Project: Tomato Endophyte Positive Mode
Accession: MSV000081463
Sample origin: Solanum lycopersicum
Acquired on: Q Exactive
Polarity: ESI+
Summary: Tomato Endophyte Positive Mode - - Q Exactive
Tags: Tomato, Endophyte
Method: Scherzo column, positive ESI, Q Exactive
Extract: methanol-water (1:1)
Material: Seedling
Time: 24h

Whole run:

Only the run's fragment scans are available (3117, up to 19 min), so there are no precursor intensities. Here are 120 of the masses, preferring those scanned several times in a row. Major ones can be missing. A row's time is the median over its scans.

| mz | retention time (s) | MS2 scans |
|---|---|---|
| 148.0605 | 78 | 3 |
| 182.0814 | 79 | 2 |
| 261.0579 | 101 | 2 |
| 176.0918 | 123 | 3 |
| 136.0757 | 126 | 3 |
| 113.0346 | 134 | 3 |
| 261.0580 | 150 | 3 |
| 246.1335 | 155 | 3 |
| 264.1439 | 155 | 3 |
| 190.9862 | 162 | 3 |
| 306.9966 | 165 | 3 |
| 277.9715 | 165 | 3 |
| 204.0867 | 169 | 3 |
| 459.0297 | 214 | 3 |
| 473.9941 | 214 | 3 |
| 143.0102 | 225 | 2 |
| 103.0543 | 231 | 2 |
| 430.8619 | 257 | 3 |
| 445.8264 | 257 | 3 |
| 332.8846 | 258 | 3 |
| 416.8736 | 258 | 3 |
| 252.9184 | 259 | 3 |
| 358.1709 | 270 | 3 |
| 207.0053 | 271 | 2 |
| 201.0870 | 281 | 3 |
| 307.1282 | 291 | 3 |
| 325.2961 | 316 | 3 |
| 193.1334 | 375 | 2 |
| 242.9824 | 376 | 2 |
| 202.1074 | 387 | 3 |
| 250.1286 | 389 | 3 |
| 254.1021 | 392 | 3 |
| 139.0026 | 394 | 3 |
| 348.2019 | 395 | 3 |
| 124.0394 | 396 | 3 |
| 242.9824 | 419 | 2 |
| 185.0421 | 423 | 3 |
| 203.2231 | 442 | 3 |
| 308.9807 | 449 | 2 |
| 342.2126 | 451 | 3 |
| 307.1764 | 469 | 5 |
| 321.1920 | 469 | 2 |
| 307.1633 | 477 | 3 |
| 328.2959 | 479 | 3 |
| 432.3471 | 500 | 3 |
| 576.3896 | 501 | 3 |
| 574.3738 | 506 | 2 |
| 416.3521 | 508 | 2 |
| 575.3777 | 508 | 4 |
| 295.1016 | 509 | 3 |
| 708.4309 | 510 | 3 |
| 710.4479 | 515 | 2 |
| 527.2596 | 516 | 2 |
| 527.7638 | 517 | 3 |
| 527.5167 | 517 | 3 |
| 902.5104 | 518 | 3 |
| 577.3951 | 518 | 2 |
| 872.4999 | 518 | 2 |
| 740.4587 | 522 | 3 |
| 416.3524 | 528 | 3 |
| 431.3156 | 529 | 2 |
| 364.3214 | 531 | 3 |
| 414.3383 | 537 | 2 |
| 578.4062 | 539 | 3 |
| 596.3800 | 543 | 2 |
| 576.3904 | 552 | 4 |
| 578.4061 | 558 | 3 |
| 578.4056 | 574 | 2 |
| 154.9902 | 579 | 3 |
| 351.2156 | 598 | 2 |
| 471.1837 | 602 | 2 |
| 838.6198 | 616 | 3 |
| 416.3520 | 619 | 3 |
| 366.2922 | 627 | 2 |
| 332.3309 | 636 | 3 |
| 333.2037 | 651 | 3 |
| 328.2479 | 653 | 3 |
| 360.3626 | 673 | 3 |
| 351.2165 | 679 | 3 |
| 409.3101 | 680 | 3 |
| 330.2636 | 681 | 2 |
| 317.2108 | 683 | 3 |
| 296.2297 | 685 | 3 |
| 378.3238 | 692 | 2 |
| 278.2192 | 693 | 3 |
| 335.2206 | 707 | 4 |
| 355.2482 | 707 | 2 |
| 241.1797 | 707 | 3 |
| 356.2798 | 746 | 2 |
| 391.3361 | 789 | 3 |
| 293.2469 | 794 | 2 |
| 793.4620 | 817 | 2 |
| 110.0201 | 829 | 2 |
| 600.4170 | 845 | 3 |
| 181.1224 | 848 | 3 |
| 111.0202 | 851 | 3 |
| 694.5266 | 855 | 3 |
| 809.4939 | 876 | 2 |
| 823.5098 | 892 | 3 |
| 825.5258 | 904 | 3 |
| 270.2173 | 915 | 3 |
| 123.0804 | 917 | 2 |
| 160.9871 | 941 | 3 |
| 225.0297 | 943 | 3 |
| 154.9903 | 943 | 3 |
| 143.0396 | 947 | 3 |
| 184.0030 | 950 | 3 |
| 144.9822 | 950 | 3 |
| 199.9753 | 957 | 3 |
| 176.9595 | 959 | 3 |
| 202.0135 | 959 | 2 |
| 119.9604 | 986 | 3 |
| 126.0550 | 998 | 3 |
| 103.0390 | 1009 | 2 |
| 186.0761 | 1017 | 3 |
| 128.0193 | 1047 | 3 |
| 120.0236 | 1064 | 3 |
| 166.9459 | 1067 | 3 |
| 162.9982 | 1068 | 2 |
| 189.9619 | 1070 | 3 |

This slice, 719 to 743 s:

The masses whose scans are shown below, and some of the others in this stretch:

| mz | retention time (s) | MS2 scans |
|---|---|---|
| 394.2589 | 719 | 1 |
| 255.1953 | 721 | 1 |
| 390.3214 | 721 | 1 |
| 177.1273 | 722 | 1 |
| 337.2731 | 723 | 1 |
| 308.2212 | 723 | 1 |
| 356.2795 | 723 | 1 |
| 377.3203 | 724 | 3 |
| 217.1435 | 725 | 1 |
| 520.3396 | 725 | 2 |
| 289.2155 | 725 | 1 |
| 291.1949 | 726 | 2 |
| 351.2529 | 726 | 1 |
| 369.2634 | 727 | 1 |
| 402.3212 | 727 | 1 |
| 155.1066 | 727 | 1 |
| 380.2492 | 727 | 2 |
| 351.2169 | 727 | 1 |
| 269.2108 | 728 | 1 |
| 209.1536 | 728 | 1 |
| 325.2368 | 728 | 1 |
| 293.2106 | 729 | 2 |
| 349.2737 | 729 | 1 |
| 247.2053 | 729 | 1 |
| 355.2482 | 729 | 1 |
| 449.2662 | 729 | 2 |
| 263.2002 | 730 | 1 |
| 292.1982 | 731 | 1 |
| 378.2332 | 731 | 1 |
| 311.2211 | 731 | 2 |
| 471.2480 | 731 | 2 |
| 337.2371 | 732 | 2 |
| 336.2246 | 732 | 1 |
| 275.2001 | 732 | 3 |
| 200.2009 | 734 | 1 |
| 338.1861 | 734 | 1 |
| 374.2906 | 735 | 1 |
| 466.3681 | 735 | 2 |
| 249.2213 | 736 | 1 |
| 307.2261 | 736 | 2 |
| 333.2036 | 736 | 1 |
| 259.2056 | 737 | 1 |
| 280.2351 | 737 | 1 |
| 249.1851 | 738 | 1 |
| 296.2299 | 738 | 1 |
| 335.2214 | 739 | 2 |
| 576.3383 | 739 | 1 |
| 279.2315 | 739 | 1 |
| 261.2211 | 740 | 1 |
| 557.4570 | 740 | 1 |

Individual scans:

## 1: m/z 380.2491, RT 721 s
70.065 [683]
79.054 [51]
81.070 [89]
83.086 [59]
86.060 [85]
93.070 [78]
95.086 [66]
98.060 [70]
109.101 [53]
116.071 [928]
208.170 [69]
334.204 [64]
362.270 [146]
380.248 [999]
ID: Fragments with one fitting formula: 116.071 C5H10NO2+, 109.101 C8H13+, 98.060 C5H8NO+, 95.086 C7H11+, 93.070 C7H9+, 86.060 C4H8NO+, 83.086 C6H11+, 81.070 C6H9+, 79.054 C6H7+, 70.065 C4H8N+. Possible markers: 70.065 (proline immonium).

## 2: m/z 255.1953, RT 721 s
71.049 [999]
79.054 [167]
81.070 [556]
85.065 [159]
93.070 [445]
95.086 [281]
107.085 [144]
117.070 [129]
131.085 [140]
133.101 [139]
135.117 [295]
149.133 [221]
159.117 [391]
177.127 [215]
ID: Ion formula C15H27O3+; adduct and structure open. (p = 0.99).
Peak assignments: 71.049 = C4H7O+; 79.054 = C6H7+; 81.070 = C6H9+; 85.065 = C5H9O+; 93.070 = C7H9+; 95.086 = C7H11+; 107.085 = C8H11+; 117.070 = C9H9+; 131.085 = C10H11+; 133.101 = C10H13+; 135.117 = C10H15+; 149.133 = C11H17+; 159.117 = C12H15+; 177.127 = C12H17O+

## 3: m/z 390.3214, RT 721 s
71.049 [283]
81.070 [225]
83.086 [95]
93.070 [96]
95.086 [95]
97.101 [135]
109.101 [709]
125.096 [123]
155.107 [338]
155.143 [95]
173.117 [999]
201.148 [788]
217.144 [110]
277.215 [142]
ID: Likely formula C21H40O5 ([M+NH4]+, ion C21H44NO5+). (p = 0.93).
Peak assignments: 71.049 = C4H7O+; 81.070 = C6H9+; 83.086 = C6H11+; 93.070 = C7H9+; 95.086 = C7H11+; 97.101 = C7H13+; 109.101 = C8H13+; 125.096 = C8H13O+; 155.107 = C9H15O2+; 155.143 = C10H19O+; 173.117 = C9H17O3+; 201.148 = C11H21O3+; 217.144 = C11H21O4+; 277.215 = C18H29O2+

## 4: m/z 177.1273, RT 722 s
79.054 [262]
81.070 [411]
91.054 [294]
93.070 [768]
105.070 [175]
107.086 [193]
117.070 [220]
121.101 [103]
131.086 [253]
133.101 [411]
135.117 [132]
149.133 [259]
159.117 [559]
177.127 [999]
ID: Ion formula C12H17O+; adduct and structure open. (p = 1.00).
Peak assignments: 79.054 = C6H7+ (loss of C6H10O); 81.070 = C6H9+ (loss of C6H8O); 91.054 = C7H7+ (loss of C5H10O); 93.070 = C7H9+ (loss of C5H8O); 105.070 = C8H9+ (loss of C4H8O); 107.086 = C8H11+ (loss of C4H6O); 117.070 = C9H9+ (loss of C3H8O); 121.101 = C9H13+ (loss of C3H4O); 131.086 = C10H11+ (loss of C2H6O); 133.101 = C10H13+ (loss of C2H4O); 135.117 = C10H15+ (loss of C2H2O); 149.133 = C11H17+ (loss of CO); 159.117 = C12H15+ (loss of H2O); 177.127 = C12H17O+ precursor

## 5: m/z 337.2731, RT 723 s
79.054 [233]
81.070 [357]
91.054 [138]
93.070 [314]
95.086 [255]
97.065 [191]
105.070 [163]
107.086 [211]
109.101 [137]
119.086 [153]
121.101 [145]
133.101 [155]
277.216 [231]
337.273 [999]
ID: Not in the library, but it fragments like Chaulmoogric Acid (O=C(O)CCCCCCCCCCCCC1C=CCC1) offset by +56.0262 = +C3H4O. Likely C21H36O3, observed as [M+H]+. Treat the relationship as a lead only.
Peak assignments: 79.054 = C6H7+; 81.070 = C6H9+; 91.054 = C7H7+; 93.070 = C7H9+; 95.086 = C7H11+; 97.065 = C6H9O+; 105.070 = C8H9+; 107.086 = C8H11+; 109.101 = C8H13+; 119.086 = C9H11+; 121.101 = C9H13+; 133.101 = C10H13+; 277.216 = C18H29O2+ (loss of C3H8O); 337.273 = C21H37O3+ precursor

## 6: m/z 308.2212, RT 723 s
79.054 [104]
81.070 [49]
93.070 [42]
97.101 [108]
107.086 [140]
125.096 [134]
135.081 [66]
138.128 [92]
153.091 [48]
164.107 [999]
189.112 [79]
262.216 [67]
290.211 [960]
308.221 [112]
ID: Likely formula C18H29NO3 ([M+H]+, ion C18H30NO3+). (p = 1.00).
Structure candidates for C18H29NO3 [M+H]+, most likely first: 0.19 CCCCCc1ccc(C(=O)CCCCCCCC(=O)O)[nH]1 (in silico); 0.81 something else
Peak assignments: 79.054 = C6H7+; 81.070 = C6H9+; 93.070 = C7H9+; 97.101 = C7H13+; 107.086 = C8H11+; 125.096 = C8H13O+; 135.081 = C9H11O+; 138.128 = C9H16N+; 153.091 = C9H13O2+; 164.107 = C10H14NO+; 262.216 = C17H28NO+ (loss of CH2O2); 290.211 = C18H28NO2+ (loss of H2O); 308.221 = C18H30NO3+ precursor

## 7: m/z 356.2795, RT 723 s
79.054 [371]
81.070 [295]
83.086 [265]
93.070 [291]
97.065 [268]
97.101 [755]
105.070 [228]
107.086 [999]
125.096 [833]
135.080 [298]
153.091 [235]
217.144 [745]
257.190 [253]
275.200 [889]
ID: Ion formula C20H38NO4+; adduct and structure open. (p = 0.91).
Peak assignments: 79.054 = C6H7+; 81.070 = C6H9+; 83.086 = C6H11+; 93.070 = C7H9+; 97.065 = C6H9O+; 97.101 = C7H13+; 105.070 = C8H9+; 107.086 = C8H11+; 125.096 = C8H13O+; 135.080 = C9H11O+; 153.091 = C9H13O2+; 217.144 = C11H21O4+; 257.190 = C18H25O+; 275.200 = C18H27O2+

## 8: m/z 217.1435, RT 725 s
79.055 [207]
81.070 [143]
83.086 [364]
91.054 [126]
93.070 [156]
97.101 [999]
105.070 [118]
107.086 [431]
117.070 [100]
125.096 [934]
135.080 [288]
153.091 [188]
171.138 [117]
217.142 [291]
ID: Ion formula C11H21O4+; adduct and structure open. (p = 1.00).
Peak assignments: 79.055 = C6H7+; 81.070 = C6H9+; 83.086 = C6H11+; 91.054 = C7H7+; 93.070 = C7H9+; 97.101 = C7H13+; 105.070 = C8H9+; 107.086 = C8H11+; 117.070 = C9H9+; 125.096 = C8H13O+ (loss of C3H8O3); 135.080 = C9H11O+; 153.091 = C9H13O2+; 171.138 = C10H19O2+ (loss of CH2O2); 217.142 = C11H21O4+ precursor

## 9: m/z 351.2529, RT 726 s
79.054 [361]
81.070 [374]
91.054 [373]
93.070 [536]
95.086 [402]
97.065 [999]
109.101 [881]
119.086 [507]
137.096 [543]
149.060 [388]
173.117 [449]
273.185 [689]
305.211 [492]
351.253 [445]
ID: Ion formula C21H35O4+; adduct and structure open. (p = 1.00).
Peak assignments: 79.054 = C6H7+; 81.070 = C6H9+; 91.054 = C7H7+; 93.070 = C7H9+; 95.086 = C7H11+; 97.065 = C6H9O+; 109.101 = C8H13+; 119.086 = C9H11+; 137.096 = C9H13O+; 149.060 = C9H9O2+; 173.117 = C9H17O3+; 273.185 = C18H25O2+; 305.211 = C19H29O3+ (loss of C2H6O); 351.253 = C21H35O4+ precursor

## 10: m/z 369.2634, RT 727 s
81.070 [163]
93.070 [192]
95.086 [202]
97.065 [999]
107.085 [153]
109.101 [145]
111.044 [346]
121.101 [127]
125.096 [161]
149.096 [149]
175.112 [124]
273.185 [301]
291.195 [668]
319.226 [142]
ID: Ion formula C21H37O5+; adduct and structure open. (p = 1.00).
Peak assignments: 81.070 = C6H9+; 93.070 = C7H9+; 95.086 = C7H11+; 97.065 = C6H9O+; 107.085 = C8H11+; 109.101 = C8H13+; 111.044 = C6H7O2+; 121.101 = C9H13+; 125.096 = C8H13O+; 149.096 = C10H13O+; 175.112 = C12H15O+; 273.185 = C18H25O2+; 291.195 = C18H27O3+; 319.226 = C20H31O3+

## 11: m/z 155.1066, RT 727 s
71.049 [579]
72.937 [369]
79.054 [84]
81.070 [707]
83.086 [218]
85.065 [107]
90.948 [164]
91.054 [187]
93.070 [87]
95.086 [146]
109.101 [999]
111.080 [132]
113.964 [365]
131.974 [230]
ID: Likely formula C9H14O2 ([M+H]+, ion C9H15O2+). (p = 0.92).
Structure candidates for C9H14O2 [M+H]+, most likely first: 0.06 3-ethyl-2-ethylidenepentanedial, CC=C(C=O)C(CC)CC=O; 0.03 5,5-dimethyl-3-methylideneoxepan-2-one, C=C1CC(C)(C)CCOC1=O; 0.03 3-methylidene-4-propan-2-yloxan-2-one, C=C1C(=O)OCCC1C(C)C; 0.88 something else
Peak assignments: 71.049 = C4H7O+ (loss of C5H8O); 79.054 = C6H7+ (loss of C3H8O2); 81.070 = C6H9+ (loss of C3H6O2); 83.086 = C6H11+ (loss of C3H4O2); 85.065 = C5H9O+ (loss of C4H6O); 91.054 = C7H7+; 93.070 = C7H9+ (loss of C2H6O2); 95.086 = C7H11+ (loss of C2H4O2); 109.101 = C8H13+ (loss of CH2O2); 111.080 = C7H11O+ (loss of C2H4O)

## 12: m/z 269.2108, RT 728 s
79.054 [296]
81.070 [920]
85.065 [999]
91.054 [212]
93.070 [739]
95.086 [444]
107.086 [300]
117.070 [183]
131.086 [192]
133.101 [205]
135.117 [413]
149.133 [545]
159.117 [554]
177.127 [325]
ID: Best ion formula, uncertain: C16H29O3+. (p = 0.86).
Peak assignments: 79.054 = C6H7+; 81.070 = C6H9+; 85.065 = C5H9O+; 91.054 = C7H7+; 93.070 = C7H9+; 95.086 = C7H11+; 107.086 = C8H11+; 117.070 = C9H9+; 131.086 = C10H11+; 133.101 = C10H13+; 135.117 = C10H15+; 149.133 = C11H17+

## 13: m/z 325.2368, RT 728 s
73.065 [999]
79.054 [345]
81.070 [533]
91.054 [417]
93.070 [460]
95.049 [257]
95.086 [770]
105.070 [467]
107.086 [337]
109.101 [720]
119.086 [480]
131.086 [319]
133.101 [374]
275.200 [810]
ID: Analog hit: FA 18:2;O3 | [M+H-H2O]+ | delta +14.0157 | +CH2. Ion formula C19H33O4+. The scaffold is a hypothesis.
Peak assignments: 79.054 = C6H7+; 81.070 = C6H9+; 91.054 = C7H7+; 93.070 = C7H9+; 95.049 = C6H7O+; 95.086 = C7H11+; 105.070 = C8H9+; 107.086 = C8H11+; 109.101 = C8H13+; 119.086 = C9H11+; 131.086 = C10H11+; 133.101 = C10H13+; 275.200 = C18H27O2+

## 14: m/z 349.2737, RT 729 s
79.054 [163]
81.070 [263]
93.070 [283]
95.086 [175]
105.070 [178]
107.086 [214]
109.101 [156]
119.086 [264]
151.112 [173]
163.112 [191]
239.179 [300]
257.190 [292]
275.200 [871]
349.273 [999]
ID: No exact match. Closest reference: FA 18:2;O3 ([M+H-2H2O]+ 293.2111), shifted by +56.0626 (+C4H8). Ion formula C22H37O3+. Likely change: C4H8 more (longer chain). Treat the relationship as a lead only.
Peak assignments: 79.054 = C6H7+; 81.070 = C6H9+; 93.070 = C7H9+; 95.086 = C7H11+; 105.070 = C8H9+; 107.086 = C8H11+; 109.101 = C8H13+; 119.086 = C9H11+; 151.112 = C10H15O+; 163.112 = C11H15O+; 275.200 = C18H27O2+ (loss of C4H10O); 349.273 = C22H37O3+ precursor

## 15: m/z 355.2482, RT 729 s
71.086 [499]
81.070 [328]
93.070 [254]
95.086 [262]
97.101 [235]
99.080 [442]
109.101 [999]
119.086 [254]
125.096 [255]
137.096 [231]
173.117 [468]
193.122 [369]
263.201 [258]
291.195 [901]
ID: Likely formula C20H34O5 ([M+H]+, ion C20H35O5+). (p = 0.91).
Peak assignments: 71.086 = C5H11+; 81.070 = C6H9+; 93.070 = C7H9+; 95.086 = C7H11+; 97.101 = C7H13+; 99.080 = C6H11O+; 109.101 = C8H13+; 119.086 = C9H11+; 125.096 = C8H13O+; 137.096 = C9H13O+; 173.117 = C9H17O3+; 193.122 = C12H17O2+; 263.201 = C17H27O2+ (loss of C3H8O3); 291.195 = C18H27O3+

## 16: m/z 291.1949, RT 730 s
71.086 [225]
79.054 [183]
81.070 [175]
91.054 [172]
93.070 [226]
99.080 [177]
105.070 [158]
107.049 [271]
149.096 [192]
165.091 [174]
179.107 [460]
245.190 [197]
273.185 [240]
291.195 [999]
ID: Ion formula C18H27O3+; adduct and structure open. (p = 1.00).
Peak assignments: 71.086 = C5H11+; 79.054 = C6H7+; 81.070 = C6H9+; 91.054 = C7H7+; 93.070 = C7H9+; 99.080 = C6H11O+; 105.070 = C8H9+; 107.049 = C7H7O+; 149.096 = C10H13O+; 165.091 = C10H13O2+; 179.107 = C11H15O2+; 245.190 = C17H25O+ (loss of CH2O2); 273.185 = C18H25O2+ (loss of H2O); 291.195 = C18H27O3+ precursor

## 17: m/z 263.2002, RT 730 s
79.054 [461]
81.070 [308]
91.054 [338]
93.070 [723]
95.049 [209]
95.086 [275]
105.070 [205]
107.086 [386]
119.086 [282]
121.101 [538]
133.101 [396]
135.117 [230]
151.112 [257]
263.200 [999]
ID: Ion formula C17H27O2+; adduct and structure open. (p = 1.00).
Peak assignments: 79.054 = C6H7+; 81.070 = C6H9+; 91.054 = C7H7+; 93.070 = C7H9+; 95.049 = C6H7O+; 95.086 = C7H11+; 105.070 = C8H9+; 107.086 = C8H11+; 119.086 = C9H11+; 121.101 = C9H13+; 133.101 = C10H13+; 135.117 = C10H15+; 151.112 = C10H15O+; 263.200 = C17H27O2+ precursor

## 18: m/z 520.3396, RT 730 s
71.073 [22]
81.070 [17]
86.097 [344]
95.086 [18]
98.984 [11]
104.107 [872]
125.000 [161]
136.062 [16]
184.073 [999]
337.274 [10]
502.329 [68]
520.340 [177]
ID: Fragments are those of a lysophosphatidylcholine. Mass fits LPC 18:2, C26H50NO7P, as [M+H]+.
Peak assignments: 86.097 = C5H12N+; 104.107 = C5H14NO+; 125.000 = C2H6O4P+; 184.073 = C5H15NO4P+; 502.329 = C26H49NO6P+ (loss of H2O); 520.340 = C26H51NO7P+ precursor

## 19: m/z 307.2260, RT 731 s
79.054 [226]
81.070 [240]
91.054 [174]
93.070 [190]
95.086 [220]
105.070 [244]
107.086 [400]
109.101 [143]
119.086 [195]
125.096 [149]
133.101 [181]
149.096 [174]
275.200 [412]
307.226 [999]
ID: Ion formula C19H31O3+; adduct and structure open. (p = 1.00).
Peak assignments: 79.054 = C6H7+; 81.070 = C6H9+; 91.054 = C7H7+; 93.070 = C7H9+; 95.086 = C7H11+; 105.070 = C8H9+; 107.086 = C8H11+; 109.101 = C8H13+; 119.086 = C9H11+; 125.096 = C8H13O+; 133.101 = C10H13+; 149.096 = C10H13O+; 275.200 = C18H27O2+ (loss of CH4O); 307.226 = C19H31O3+ precursor

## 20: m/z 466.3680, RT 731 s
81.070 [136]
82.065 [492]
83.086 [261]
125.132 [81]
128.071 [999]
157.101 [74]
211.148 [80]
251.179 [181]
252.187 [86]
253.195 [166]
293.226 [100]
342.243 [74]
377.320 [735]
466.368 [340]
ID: Precursor ion composition C31H48NO2+; no structure assigned.
Peak assignments: 81.070 = C6H9+; 82.065 = C5H8N+; 83.086 = C6H11+; 125.132 = C9H17+; 128.071 = C6H10NO2+; 157.101 = C12H13+; 211.148 = C16H19+; 251.179 = C19H23+; 253.195 = C19H25+; 293.226 = C22H29+; 342.243 = C22H32NO2+; 377.320 = C28H41+ (loss of C3H7NO2); 466.368 = C31H48NO2+ precursor

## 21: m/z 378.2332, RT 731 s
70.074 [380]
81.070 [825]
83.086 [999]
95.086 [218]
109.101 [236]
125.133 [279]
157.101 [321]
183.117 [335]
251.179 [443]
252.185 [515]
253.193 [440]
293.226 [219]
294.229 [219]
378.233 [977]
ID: Fragments with one fitting formula: 157.101 C12H13+, 125.133 C9H17+, 109.101 C8H13+, 95.086 C7H11+, 83.086 C6H11+, 81.070 C6H9+.

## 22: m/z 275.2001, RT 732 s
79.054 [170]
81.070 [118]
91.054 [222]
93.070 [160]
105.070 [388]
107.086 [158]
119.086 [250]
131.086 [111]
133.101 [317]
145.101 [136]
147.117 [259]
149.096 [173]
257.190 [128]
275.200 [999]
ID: Ion formula C18H27O2+; adduct and structure open. (p = 1.00). Likely class: Fatty Acyls.
Peak assignments: 79.054 = C6H7+; 81.070 = C6H9+; 91.054 = C7H7+; 93.070 = C7H9+; 105.070 = C8H9+; 107.086 = C8H11+; 119.086 = C9H11+; 131.086 = C10H11+; 133.101 = C10H13+; 145.101 = C11H13+; 147.117 = C11H15+; 149.096 = C10H13O+; 257.190 = C18H25O+ (loss of H2O); 275.200 = C18H27O2+ precursor

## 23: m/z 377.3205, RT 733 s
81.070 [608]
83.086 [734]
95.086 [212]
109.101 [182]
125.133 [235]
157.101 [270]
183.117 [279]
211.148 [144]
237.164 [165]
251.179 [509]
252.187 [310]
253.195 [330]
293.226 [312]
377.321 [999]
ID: Ion formula C28H41+; adduct and structure open. (p = 0.94). Likely class: Steroids and steroid derivatives.
Structure candidates, most likely first: 0.10 CC(C)C(C)C=CC(C)C1CCC2C3=CC=C4C=CCCC4(C)C3=CCC21C as [M+H]+; 0.03 1alpha-hydroxyvitamin D2, C=C1C(=CC=C2CCCC3(C)C2CCC3C(C)C=CC(C)C(C)C)CC(O)CC1O as [M+H-2H2O]+; 0.87 something else
Peak assignments: 81.070 = C6H9+; 83.086 = C6H11+; 95.086 = C7H11+; 109.101 = C8H13+; 125.133 = C9H17+; 157.101 = C12H13+; 183.117 = C14H15+; 211.148 = C16H19+; 237.164 = C18H21+; 251.179 = C19H23+; 252.187 = C19H24+•; 253.195 = C19H25+; 293.226 = C22H29+ (loss of C6H12); 377.321 = C28H41+ precursor

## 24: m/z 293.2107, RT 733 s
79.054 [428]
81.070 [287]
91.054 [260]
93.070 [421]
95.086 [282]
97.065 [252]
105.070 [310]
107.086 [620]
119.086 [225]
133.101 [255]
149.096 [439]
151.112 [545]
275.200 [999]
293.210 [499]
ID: Ion formula C18H29O3+; adduct and structure open. (p = 1.00). Likely class: Fatty Acyls.
Peak assignments: 79.054 = C6H7+; 81.070 = C6H9+; 91.054 = C7H7+; 93.070 = C7H9+; 95.086 = C7H11+; 97.065 = C6H9O+; 105.070 = C8H9+; 107.086 = C8H11+; 119.086 = C9H11+; 133.101 = C10H13+; 149.096 = C10H13O+; 151.112 = C10H15O+; 275.200 = C18H27O2+ (loss of H2O); 293.210 = C18H29O3+ precursor

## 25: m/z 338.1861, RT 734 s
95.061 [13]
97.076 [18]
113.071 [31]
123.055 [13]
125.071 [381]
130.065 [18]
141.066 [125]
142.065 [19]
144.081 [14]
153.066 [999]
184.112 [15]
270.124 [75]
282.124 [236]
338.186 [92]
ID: Likely formula C20H23N3O2 ([M+H]+, ion C20H24N3O2+). (p = 0.79).
Structure candidates for C20H23N3O2 [M+H]+, most likely first: 0.50 Astepyrazinol A, COc1nc(C)c(=O)[nH]c1Cc1c[nH]c2c(CC=C(C)C)cccc12; 0.50 something else
Peak assignments: 125.071 = C6H9N2O+; 141.066 = C6H9N2O2+; 153.066 = C7H9N2O2+; 270.124 = C15H16N3O2+ (loss of C5H8); 282.124 = C16H16N3O2+ (loss of C4H8); 338.186 = C20H24N3O2+ precursor

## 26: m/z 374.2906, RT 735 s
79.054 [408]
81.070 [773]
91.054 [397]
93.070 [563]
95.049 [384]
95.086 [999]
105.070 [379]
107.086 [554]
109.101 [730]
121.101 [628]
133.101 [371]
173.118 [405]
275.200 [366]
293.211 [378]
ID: Likely formula C20H36O5 ([M+NH4]+, ion C20H40NO5+). (p = 0.96).
Peak assignments: 79.054 = C6H7+; 81.070 = C6H9+; 91.054 = C7H7+; 93.070 = C7H9+; 95.049 = C6H7O+; 95.086 = C7H11+; 105.070 = C8H9+; 107.086 = C8H11+; 109.101 = C8H13+; 121.101 = C9H13+; 133.101 = C10H13+; 173.118 = C9H17O3+; 275.200 = C18H27O2+; 293.211 = C18H29O3+

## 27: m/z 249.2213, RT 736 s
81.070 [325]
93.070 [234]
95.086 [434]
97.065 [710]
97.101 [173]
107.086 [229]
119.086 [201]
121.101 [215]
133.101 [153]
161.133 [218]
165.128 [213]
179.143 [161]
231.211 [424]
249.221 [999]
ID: Ion formula C17H29O+; adduct and structure open. (p = 0.99).
Peak assignments: 81.070 = C6H9+; 93.070 = C7H9+; 95.086 = C7H11+; 97.065 = C6H9O+; 97.101 = C7H13+; 107.086 = C8H11+; 119.086 = C9H11+; 121.101 = C9H13+; 133.101 = C10H13+; 161.133 = C12H17+ (loss of C5H12O); 165.128 = C11H17O+ (loss of C6H12); 179.143 = C12H19O+ (loss of C5H10); 231.211 = C17H27+ (loss of H2O); 249.221 = C17H29O+ precursor

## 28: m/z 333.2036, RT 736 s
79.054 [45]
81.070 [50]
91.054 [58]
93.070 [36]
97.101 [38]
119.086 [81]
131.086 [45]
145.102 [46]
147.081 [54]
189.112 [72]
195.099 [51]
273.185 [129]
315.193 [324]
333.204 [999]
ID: Likely formula C18H30O4 ([M+Na]+, ion C18H30NaO4+). (p = 0.95).
Peak assignments: 79.054 = C6H7+; 81.070 = C6H9+; 91.054 = C7H7+; 93.070 = C7H9+; 97.101 = C7H13+; 119.086 = C9H11+; 131.086 = C10H11+; 145.102 = C11H13+; 147.081 = C10H11O+; 189.112 = C9H17O4+; 195.099 = C9H16NaO3+; 273.185 = C18H25O2+; 315.193 = C18H28NaO3+ (loss of H2O); 333.204 = C18H30NaO4+ precursor

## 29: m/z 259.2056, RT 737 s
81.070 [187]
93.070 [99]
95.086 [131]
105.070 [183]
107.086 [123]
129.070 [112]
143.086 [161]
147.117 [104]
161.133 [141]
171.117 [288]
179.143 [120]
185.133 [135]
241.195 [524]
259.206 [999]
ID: Ion formula C18H27O+; adduct and structure open. (p = 1.00). Likely class: Fatty Acyls.
Peak assignments: 81.070 = C6H9+; 93.070 = C7H9+; 95.086 = C7H11+; 105.070 = C8H9+; 107.086 = C8H11+; 129.070 = C10H9+; 143.086 = C11H11+; 147.117 = C11H15+; 161.133 = C12H17+ (loss of C6H10O); 171.117 = C13H15+ (loss of C5H12O); 179.143 = C12H19O+ (loss of C6H8); 185.133 = C14H17+ (loss of C4H10O); 241.195 = C18H25+ (loss of H2O); 259.206 = C18H27O+ precursor

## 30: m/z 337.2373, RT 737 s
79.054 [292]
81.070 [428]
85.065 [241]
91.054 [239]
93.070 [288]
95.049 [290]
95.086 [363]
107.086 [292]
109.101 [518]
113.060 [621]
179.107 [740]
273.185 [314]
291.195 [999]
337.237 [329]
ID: Ion formula C20H33O4+; adduct and structure open. (p = 1.00).
Peak assignments: 79.054 = C6H7+; 81.070 = C6H9+; 85.065 = C5H9O+; 91.054 = C7H7+; 93.070 = C7H9+; 95.049 = C6H7O+; 95.086 = C7H11+; 107.086 = C8H11+; 109.101 = C8H13+; 113.060 = C6H9O2+; 179.107 = C11H15O2+; 273.185 = C18H25O2+; 291.195 = C18H27O3+ (loss of C2H6O); 337.237 = C20H33O4+ precursor

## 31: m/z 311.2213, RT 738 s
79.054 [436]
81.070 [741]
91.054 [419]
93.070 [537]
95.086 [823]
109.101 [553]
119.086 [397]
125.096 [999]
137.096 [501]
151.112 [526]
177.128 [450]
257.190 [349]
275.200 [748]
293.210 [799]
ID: Ion formula C18H31O4+; adduct and structure open. (p = 1.00).
Peak assignments: 79.054 = C6H7+; 81.070 = C6H9+; 91.054 = C7H7+; 93.070 = C7H9+; 95.086 = C7H11+; 109.101 = C8H13+; 119.086 = C9H11+; 125.096 = C8H13O+; 137.096 = C9H13O+; 151.112 = C10H15O+; 177.128 = C12H17O+; 257.190 = C18H25O+ (loss of 3 H2O); 275.200 = C18H27O2+ (loss of 2 H2O); 293.210 = C18H29O3+ (loss of H2O)

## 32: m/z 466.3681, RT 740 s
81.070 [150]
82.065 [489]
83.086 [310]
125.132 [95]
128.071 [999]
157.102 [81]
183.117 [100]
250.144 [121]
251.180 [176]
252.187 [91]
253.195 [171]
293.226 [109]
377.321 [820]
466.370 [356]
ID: Ranked ion formulas (unconfirmed): C31H48NO2+, score 0.86. If C31H48NO2+: fragment formulas: 377.321 C28H41+, 293.226 C22H29+, 253.195 C19H25+, 251.180 C19H23+, 183.117 C14H15+, 157.102 C12H13+, 128.071 C6H10NO2+, 125.132 C9H17+, 83.086 C6H11+, 82.065 C5H8N+, 81.070 C6H9+.

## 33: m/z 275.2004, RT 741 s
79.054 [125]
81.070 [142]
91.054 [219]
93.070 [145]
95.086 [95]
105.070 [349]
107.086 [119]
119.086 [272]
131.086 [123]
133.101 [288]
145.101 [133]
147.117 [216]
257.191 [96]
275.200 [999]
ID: Ion formula C18H27O2+; adduct and structure open. (p = 1.00). Likely class: Fatty Acyls.
Peak assignments: 79.054 = C6H7+; 81.070 = C6H9+; 91.054 = C7H7+; 93.070 = C7H9+; 95.086 = C7H11+; 105.070 = C8H9+; 107.086 = C8H11+; 119.086 = C9H11+; 131.086 = C10H11+; 133.101 = C10H13+; 145.101 = C11H13+; 147.117 = C11H15+; 257.191 = C18H25O+ (loss of H2O); 275.200 = C18H27O2+ precursor

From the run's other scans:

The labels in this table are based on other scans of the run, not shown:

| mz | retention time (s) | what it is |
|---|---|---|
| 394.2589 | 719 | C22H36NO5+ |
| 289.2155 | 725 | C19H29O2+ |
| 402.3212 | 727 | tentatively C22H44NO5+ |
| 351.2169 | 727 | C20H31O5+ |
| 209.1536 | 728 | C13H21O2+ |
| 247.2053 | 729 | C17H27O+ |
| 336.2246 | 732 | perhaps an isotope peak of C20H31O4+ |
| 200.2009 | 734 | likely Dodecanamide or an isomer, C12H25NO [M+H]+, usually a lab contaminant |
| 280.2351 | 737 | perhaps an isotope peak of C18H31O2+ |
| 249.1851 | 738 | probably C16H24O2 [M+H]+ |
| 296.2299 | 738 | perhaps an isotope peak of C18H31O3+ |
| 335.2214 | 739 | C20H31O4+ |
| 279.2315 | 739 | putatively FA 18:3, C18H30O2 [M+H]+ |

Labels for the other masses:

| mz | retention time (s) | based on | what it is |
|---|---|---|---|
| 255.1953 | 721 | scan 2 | C15H27O3+ |
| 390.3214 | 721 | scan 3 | probably C21H40O5 [M+NH4]+ |
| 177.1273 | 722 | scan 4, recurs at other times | C12H17O+ (perhaps background, or a peak's tail) |
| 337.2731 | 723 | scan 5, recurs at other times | probably C21H36O3 [M+H]+ (perhaps background, or a peak's tail) |
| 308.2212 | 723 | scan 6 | probably C18H29NO3 [M+H]+ |
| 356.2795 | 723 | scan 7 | C20H38NO4+ |
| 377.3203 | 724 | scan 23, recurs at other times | C28H41+ (perhaps background, or a peak's tail) |
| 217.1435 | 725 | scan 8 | C11H21O4+ |
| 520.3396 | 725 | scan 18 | LPC 18:2, C26H50NO7P [M+H]+ |
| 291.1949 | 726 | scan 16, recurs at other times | C18H27O3+ (perhaps background, or a peak's tail) |
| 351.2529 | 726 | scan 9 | C21H35O4+ |
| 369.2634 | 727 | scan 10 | C21H37O5+ |
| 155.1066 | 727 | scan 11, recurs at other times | probably C9H14O2 [M+H]+ (perhaps background, or a peak's tail) |
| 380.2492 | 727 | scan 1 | unassigned |
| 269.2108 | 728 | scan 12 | tentatively C16H29O3+ |
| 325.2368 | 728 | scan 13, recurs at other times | C19H33O4+ (perhaps background, or a peak's tail) |
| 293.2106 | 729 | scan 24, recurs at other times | C18H29O3+ (perhaps background, or a peak's tail) |
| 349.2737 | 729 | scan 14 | C22H37O3+ |
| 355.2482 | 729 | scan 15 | probably C20H34O5 [M+H]+ |
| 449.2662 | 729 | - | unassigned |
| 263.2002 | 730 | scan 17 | C17H27O2+ |
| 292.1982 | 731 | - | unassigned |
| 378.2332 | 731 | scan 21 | unassigned |
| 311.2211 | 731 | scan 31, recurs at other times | C18H31O4+ (perhaps background, or a peak's tail) |
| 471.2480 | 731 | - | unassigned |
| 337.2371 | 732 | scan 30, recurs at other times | C20H33O4+ (perhaps background, or a peak's tail) |
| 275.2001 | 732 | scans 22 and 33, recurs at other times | C18H27O2+ (perhaps background, or a peak's tail) |
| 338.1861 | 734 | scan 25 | probably C20H23N3O2 [M+H]+ |
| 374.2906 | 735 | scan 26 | probably C20H36O5 [M+NH4]+ |
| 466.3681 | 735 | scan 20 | C31H48NO2+ |
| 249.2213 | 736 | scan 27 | C17H29O+ |
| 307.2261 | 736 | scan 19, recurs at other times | C19H31O3+ (perhaps background, or a peak's tail) |
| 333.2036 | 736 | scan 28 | probably C18H30O4 [M+Na]+ |
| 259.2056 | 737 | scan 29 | C18H27O+ |
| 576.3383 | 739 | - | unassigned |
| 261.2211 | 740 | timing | probably [M+H-H2O]+ of the molecule that gives 279.2315 (putatively FA 18:3) |
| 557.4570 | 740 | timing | probably [2M+H]+ of the molecule that gives 279.2315 (putatively FA 18:3) |

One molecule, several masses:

- At 739 s, 3 masses probably come from one molecule, putatively FA 18:3 (C18H30O2): 279.2315 [M+H]+, 261.2211 [M+H-H2O]+ and 557.4570 [2M+H]+.